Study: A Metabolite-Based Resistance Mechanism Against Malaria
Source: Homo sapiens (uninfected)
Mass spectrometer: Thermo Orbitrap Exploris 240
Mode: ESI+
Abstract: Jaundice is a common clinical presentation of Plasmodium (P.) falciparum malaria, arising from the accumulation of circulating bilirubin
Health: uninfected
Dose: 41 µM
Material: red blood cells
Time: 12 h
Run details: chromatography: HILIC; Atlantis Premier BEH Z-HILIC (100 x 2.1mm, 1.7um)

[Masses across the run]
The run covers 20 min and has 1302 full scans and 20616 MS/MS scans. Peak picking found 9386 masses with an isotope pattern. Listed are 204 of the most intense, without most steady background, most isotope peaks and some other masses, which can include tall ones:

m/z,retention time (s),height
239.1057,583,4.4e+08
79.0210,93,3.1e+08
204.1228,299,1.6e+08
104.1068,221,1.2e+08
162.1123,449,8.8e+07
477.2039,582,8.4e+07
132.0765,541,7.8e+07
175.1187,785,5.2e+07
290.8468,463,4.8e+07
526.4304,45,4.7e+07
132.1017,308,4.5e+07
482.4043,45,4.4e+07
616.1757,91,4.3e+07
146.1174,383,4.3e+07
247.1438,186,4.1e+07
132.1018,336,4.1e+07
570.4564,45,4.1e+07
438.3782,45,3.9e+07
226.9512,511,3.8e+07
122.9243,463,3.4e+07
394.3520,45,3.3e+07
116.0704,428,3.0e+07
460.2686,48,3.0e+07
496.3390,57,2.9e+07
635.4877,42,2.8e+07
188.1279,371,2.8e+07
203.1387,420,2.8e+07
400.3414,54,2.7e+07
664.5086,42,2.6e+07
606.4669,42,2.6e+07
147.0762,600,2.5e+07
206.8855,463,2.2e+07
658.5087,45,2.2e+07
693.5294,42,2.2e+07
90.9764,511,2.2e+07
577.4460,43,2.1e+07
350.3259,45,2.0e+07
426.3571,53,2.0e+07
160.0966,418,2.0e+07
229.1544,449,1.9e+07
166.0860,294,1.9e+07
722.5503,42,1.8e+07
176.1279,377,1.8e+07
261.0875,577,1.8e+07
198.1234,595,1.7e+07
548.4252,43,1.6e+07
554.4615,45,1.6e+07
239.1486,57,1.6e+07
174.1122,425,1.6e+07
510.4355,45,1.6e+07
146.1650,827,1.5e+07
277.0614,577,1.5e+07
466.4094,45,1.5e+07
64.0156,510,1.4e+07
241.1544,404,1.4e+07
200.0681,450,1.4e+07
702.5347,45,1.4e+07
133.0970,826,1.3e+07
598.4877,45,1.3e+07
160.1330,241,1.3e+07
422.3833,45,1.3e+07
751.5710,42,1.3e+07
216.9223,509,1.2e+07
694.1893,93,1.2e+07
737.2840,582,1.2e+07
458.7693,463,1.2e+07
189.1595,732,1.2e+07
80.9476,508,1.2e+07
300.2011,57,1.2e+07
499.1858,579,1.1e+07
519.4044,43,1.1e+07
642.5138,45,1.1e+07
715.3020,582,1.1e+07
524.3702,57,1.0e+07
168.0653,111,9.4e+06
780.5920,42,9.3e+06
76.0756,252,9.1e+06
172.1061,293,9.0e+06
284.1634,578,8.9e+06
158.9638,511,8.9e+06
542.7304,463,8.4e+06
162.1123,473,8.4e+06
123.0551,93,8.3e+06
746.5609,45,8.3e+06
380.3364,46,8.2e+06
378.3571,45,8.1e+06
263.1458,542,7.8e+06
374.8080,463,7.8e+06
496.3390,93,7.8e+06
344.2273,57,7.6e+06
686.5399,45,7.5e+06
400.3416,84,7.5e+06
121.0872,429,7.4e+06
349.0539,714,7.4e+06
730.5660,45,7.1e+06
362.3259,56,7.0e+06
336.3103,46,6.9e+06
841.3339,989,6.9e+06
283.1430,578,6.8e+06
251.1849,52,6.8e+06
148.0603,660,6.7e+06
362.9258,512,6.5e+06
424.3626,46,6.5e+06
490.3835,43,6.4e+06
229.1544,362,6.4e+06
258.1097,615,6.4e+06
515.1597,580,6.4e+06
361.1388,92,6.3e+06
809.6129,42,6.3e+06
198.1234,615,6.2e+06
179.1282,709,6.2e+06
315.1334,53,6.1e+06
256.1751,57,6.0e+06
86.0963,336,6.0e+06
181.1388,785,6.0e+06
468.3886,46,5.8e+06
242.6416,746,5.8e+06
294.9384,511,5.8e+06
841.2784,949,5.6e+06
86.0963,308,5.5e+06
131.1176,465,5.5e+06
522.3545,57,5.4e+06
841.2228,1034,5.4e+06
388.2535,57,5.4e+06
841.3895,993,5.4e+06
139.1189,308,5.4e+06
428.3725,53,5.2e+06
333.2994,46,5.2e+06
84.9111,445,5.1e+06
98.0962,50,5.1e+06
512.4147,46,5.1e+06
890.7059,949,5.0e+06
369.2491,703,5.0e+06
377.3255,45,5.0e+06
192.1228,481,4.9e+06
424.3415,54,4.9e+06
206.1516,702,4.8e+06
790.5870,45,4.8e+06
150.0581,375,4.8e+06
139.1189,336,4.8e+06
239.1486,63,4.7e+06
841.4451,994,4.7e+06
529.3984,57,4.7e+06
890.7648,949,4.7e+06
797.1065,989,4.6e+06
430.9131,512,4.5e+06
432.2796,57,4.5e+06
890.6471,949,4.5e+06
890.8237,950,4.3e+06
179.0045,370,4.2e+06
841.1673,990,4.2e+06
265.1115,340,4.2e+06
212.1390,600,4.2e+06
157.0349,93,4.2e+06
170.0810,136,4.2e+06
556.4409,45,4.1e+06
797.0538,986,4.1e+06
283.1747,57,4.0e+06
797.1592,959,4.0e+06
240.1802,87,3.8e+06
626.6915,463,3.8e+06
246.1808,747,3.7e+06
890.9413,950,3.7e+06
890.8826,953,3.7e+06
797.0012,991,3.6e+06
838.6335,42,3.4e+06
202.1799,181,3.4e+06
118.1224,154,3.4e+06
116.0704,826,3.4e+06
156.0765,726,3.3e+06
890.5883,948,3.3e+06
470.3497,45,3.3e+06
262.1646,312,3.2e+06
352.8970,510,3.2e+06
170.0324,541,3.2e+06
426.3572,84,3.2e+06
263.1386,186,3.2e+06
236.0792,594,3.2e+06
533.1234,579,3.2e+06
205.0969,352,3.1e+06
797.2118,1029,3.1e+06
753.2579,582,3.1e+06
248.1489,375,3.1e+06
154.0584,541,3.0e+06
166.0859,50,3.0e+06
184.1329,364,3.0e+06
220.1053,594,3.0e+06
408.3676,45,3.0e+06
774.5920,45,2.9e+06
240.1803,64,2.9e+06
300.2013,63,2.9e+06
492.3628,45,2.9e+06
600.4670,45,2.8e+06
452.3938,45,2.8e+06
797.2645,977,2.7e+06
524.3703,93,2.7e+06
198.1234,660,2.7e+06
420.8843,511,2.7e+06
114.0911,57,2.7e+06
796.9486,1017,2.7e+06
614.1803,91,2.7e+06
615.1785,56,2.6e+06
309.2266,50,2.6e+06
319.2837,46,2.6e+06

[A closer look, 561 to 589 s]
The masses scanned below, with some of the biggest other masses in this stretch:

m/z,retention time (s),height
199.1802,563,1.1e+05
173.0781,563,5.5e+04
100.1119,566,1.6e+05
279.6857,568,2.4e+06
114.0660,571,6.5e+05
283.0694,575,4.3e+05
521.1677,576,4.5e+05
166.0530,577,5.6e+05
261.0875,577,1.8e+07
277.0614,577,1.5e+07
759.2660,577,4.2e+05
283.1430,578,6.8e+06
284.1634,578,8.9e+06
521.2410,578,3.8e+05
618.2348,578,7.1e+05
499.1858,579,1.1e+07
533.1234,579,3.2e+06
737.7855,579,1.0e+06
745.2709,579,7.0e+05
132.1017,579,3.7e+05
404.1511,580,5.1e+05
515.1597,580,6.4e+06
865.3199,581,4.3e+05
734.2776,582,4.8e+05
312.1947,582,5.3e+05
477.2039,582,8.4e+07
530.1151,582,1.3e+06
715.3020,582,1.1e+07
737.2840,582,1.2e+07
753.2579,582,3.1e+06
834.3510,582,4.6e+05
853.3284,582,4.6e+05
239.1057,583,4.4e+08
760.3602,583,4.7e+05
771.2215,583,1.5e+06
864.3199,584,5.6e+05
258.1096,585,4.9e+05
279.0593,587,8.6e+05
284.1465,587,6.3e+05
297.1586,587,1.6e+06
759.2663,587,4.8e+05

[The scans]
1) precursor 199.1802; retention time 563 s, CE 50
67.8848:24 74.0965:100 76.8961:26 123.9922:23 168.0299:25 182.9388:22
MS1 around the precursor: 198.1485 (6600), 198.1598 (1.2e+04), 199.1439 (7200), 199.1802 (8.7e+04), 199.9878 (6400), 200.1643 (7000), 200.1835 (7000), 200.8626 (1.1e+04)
Composition C11H23N2O+; not identified further. This scan alone may not settle the call. Some main peaks are unassigned, so the spectrum may be mixed.

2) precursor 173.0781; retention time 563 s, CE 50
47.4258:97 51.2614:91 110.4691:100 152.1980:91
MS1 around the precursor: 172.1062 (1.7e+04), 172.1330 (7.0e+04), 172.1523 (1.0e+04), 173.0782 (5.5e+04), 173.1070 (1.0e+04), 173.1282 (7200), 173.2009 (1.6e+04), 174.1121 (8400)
Composition C6H14NaO4+; not identified further. This ion alone may not settle the call. Some main peaks are unassigned, so the spectrum may be mixed.

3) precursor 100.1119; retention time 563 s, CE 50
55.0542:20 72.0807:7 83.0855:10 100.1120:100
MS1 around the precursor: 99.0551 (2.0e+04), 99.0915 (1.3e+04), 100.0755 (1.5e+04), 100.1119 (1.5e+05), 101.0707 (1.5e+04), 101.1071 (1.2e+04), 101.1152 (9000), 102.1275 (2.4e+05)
Ion C6H14N+, likely [M+H]+ of C6H13N; structure open. Estimated probability 0.88. Likely class: Organonitrogen compounds.
Chance of each structure for C6H13N [M+H]+:
  Cyclohexylamine, NC1CCCCC1 0.12
  2,2,3,3-tetramethylaziridine, CC1(C)NC1(C)C 0.04
  not listed 0.84
Fragment ions:
  100.1120 = C6H14N+ precursor
  83.0855 = C6H11+ (loss of NH3)
  72.0807 = C4H10N+ (loss of C2H4)
  55.0542 = C4H7+ (loss of C2H7N)

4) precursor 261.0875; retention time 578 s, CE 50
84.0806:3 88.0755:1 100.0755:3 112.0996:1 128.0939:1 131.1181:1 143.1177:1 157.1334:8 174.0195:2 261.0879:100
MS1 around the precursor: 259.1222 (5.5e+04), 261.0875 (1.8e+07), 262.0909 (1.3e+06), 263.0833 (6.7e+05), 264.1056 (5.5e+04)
Best structure, with high confidence: 4-(2-Hydroxyethyl)-1-piperazineethanesulfonic acid, O=S(=O)(O)CCN1CCN(CCO)CC1 (C8H18N2O4S, [M+Na]+). Estimated probability 0.98.
Chance of each structure for C8H18N2O4S [M+Na]+:
  4-(2-Hydroxyethyl)-1-piperazineethanesulfonic acid, O=S(=O)(O)CCN1CCN(CCO)CC1 0.98
  not listed 0.02
Fragment ions:
  261.0879 = C8H18N2NaO4S+ precursor
  174.0195 = C4H9NNaO3S+ (loss of C4H9NO)
  157.1334 = C8H17N2O+
  143.1177 = C7H15N2O+
  131.1181 = C6H15N2O+
  100.0755 = C5H10NO+
  88.0755 = C4H10NO+
  84.0806 = C5H10N+

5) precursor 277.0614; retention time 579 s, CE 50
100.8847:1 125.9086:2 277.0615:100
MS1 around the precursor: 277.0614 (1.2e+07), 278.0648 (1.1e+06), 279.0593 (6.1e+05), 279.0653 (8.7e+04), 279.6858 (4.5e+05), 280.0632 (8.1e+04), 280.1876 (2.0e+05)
Appears at about the same time as scan 4, and together they fit one molecule, C8H18N2O4S, as [M+Na]+ there and [M+K]+ here. The ion is then C8H18KN2O4S+.

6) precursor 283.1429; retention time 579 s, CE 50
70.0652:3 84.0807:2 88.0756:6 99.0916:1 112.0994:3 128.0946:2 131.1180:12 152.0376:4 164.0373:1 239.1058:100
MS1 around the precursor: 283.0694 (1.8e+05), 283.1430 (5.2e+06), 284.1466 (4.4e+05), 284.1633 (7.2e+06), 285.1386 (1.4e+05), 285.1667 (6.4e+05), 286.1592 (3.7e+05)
By mass alone: 131.1180 C6H15N2O+, 88.0756 C4H10NO+. Formula candidates: C17H19N2O2+, score 0.25; C9H23N4O4S+, score 0.12. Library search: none.

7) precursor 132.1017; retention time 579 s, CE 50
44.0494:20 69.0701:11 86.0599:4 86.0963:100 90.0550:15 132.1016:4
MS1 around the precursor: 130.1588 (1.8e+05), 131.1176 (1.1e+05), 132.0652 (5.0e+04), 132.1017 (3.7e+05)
Likely Leucine, CC(C)CC(N)C(=O)O or a close isomer (C6H13NO2, [M+H]+). Estimated probability 0.82. Likely class: Carboxylic acids and derivatives.
Fragment ions:
  132.1016 = C6H14NO2+ precursor
  90.0550 = C3H8NO2+ (loss of C3H6)
  86.0963 = C5H12N+ (loss of CH2O2)
  69.0701 = C5H9+ (loss of CH5NO2)
  44.0494 = C2H6N+ (loss of C4H8O2)

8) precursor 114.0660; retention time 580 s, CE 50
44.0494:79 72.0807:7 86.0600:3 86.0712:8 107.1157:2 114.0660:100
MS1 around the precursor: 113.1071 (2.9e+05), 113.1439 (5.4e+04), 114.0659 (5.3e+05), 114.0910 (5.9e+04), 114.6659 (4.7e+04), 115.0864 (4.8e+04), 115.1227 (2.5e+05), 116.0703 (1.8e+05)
[M+H]+ of C4H7N3O, probably Creatinine, CN1CC(=O)NC1=N. Estimated probability 0.87. Likely class: Carboxylic acids and derivatives.
Chance of each structure for C4H7N3O [M+H]+:
  Creatinine, CN1CC(=O)NC1=N 0.87
  not listed 0.13
Fragment ions:
  114.0660 = C4H8N3O+ precursor
  86.0712 = C3H8N3+ (loss of CO)
  44.0494 = C2H6N+ (loss of C2H2N2O)

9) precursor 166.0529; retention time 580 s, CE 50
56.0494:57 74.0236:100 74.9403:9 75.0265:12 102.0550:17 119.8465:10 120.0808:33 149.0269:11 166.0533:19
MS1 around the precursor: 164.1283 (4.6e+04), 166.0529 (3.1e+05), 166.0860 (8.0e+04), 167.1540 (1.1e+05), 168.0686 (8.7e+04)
[M+H]+ of C5H11NO3S, probably Methionine sulfoxide, C[S+]([O-])CCC(N)C(=O)O. Estimated probability 0.86. Likely class: Carboxylic acids and derivatives.
Chance of each structure for C5H11NO3S [M+H]+:
  Methionine sulfoxide, C[S+]([O-])CCC(N)C(=O)O 0.86
  not listed 0.14
Fragment ions:
  166.0533 = C5H12NO3S+ precursor
  149.0269 = C5H9O3S+ (loss of NH3)
  102.0550 = C4H8NO2+ (loss of CH4OS)
  74.0236 = C2H4NO2+ (loss of C3H8OS)
  56.0494 = C3H6N+

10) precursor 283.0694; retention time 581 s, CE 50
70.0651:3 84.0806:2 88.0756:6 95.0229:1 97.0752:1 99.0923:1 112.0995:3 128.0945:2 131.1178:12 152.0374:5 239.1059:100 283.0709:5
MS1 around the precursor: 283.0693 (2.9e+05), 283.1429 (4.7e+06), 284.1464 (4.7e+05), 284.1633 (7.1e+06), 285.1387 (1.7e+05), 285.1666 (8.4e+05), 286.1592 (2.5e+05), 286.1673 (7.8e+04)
Appears at about the same time as scan 4, and the two masses fit one molecule, C8H18N2O4S, as [M+Na]+ there and [M+2Na-H]+ here. Going by this scan only: By mass alone: 131.1178 C6H15N2O+, 88.0756 C4H10NO+. No formula scored well. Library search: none. The spectrum may be mixed.

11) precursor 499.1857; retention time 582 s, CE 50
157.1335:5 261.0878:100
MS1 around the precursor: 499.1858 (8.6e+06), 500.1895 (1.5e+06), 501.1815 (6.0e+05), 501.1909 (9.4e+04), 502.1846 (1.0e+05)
Elutes with scan 4, and the two masses fit one molecule, C8H18N2O4S, as [M+Na]+ there and [2M+Na]+ here. That would make the ion C16H36N4NaO8S2+.
Fragment ions:
  157.1335 = C8H17N2O+

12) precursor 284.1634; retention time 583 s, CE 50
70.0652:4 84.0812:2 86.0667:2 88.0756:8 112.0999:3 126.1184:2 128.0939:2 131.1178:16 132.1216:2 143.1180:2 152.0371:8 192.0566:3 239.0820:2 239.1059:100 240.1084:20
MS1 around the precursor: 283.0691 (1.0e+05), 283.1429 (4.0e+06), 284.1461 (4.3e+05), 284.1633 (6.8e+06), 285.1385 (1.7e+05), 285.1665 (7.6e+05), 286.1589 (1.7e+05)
Neutral losses: C2H7N to 239.1059. Formula candidates: C10H26N3O4S+, score 0.75; C18H22NO2+, score 0.24. If right, neutral C10H25N3O4S, [M+H]+. If C10H26N3O4S+: fragments: 239.1059 C8H19N2O4S+, 152.0371 C4H10NO3S+, 131.1178 C6H15N2O+, 88.0756 C4H10NO+. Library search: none.

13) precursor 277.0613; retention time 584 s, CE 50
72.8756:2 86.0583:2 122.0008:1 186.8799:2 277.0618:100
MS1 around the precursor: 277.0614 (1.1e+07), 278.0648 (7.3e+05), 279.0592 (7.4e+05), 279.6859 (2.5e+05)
Elutes with scan 4, and together they fit one molecule, C8H18N2O4S, as [M+Na]+ there and [M+K]+ here. That would make the ion C8H18KN2O4S+.

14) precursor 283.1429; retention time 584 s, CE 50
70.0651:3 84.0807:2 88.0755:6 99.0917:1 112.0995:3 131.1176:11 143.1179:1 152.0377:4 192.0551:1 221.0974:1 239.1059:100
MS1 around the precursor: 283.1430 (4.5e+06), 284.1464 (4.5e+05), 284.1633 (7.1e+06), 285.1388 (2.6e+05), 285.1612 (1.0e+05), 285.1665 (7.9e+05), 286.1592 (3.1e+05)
By mass alone: 131.1176 C6H15N2O+, 88.0755 C4H10NO+. Formula candidates: C17H19N2O2+, score 0.21. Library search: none.

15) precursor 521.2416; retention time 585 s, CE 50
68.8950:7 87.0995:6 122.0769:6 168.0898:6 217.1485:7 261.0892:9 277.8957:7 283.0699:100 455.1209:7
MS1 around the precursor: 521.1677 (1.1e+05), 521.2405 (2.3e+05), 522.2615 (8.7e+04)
No formula scored well. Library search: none.

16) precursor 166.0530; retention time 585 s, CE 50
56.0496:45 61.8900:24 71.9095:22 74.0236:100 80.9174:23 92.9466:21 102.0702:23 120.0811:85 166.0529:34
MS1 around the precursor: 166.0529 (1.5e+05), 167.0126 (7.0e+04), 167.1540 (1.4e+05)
Composition C5H12NO3S+; not identified further. This scan alone may not settle the call.

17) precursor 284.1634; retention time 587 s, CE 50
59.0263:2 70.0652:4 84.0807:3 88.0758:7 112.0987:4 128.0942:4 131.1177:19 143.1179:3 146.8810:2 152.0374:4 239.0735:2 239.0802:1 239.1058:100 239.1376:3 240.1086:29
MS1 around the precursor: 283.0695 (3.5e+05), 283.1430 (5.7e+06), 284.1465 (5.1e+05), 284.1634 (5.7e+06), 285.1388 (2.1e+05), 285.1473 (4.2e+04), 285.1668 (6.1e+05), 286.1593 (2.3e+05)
Neutral losses: C2H7N to 239.1058. Formula candidates: C10H26N3O4S+, score 0.76. If right, neutral C10H25N3O4S, [M+H]+. If C10H26N3O4S+: fragment formulas: 239.1058 C8H19N2O4S+, 131.1177 C6H15N2O+, 88.0758 C4H10NO+, 70.0652 C4H8N+. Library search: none.

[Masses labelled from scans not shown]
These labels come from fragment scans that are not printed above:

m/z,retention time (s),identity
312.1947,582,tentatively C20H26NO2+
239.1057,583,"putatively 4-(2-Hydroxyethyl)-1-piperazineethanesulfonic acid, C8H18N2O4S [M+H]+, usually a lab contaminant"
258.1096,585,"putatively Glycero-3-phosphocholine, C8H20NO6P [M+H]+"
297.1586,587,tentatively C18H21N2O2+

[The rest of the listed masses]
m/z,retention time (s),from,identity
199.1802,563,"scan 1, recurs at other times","probably C11H23N2O+ (the spectrum may be mixed) (perhaps background, or a peak's tail)"
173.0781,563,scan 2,probably C6H14NaO4+ (the spectrum may be mixed)
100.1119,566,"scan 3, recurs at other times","probably C6H13N [M+H]+ (perhaps background, or a peak's tail)"
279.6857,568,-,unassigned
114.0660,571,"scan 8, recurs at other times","likely Creatinine, C4H7N3O [M+H]+ (perhaps background, or a peak's tail)"
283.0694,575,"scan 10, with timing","probably [M+2Na-H]+ of the molecule that gives 261.0875 (C8H18N2O4S), usually a lab contaminant"
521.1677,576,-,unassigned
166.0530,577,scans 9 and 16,"likely Methionine sulfoxide, C5H11NO3S [M+H]+"
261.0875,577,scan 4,"4-(2-Hydroxyethyl)-1-piperazineethanesulfonic acid, C8H18N2O4S [M+Na]+, usually a lab contaminant"
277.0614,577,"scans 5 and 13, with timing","probably [M+K]+ of the molecule that gives 261.0875 (C8H18N2O4S), usually a lab contaminant"
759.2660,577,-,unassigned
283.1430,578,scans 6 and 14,unassigned
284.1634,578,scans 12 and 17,unassigned
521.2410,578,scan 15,unassigned
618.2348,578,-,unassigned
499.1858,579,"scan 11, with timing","probably [2M+Na]+ of the molecule that gives 261.0875 (C8H18N2O4S), usually a lab contaminant"
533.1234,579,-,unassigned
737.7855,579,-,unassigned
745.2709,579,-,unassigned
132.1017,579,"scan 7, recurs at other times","likely Leucine or an isomer, C6H13NO2 [M+H]+ (perhaps background, or a peak's tail)"
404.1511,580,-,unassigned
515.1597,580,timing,"probably [2M+K]+ of the molecule that gives 261.0875 (C8H18N2O4S), usually a lab contaminant"
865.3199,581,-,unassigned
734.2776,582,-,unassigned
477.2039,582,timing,"probably [2M+H]+ of the molecule that gives 239.1057 (C8H18N2O4S), usually a lab contaminant"
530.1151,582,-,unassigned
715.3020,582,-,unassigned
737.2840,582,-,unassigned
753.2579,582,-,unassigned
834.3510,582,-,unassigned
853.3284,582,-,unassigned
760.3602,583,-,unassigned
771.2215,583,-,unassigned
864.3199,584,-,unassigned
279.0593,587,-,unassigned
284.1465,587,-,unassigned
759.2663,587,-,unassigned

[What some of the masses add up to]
- At 577 s, 5 masses probably come from one molecule, 4-(2-Hydroxyethyl)-1-piperazineethanesulfonic acid (C8H18N2O4S), usually a lab contaminant: 261.0875 [M+Na]+, 277.0614 [M+K]+, 283.0694 [M+2Na-H]+, 499.1858 [2M+Na]+ and 515.1597 [2M+K]+.
- At 583 s, 2 masses probably come from one molecule, putatively 4-(2-Hydroxyethyl)-1-piperazineethanesulfonic acid (C8H18N2O4S), usually a lab contaminant: 239.1057 [M+H]+ and 477.2039 [2M+H]+.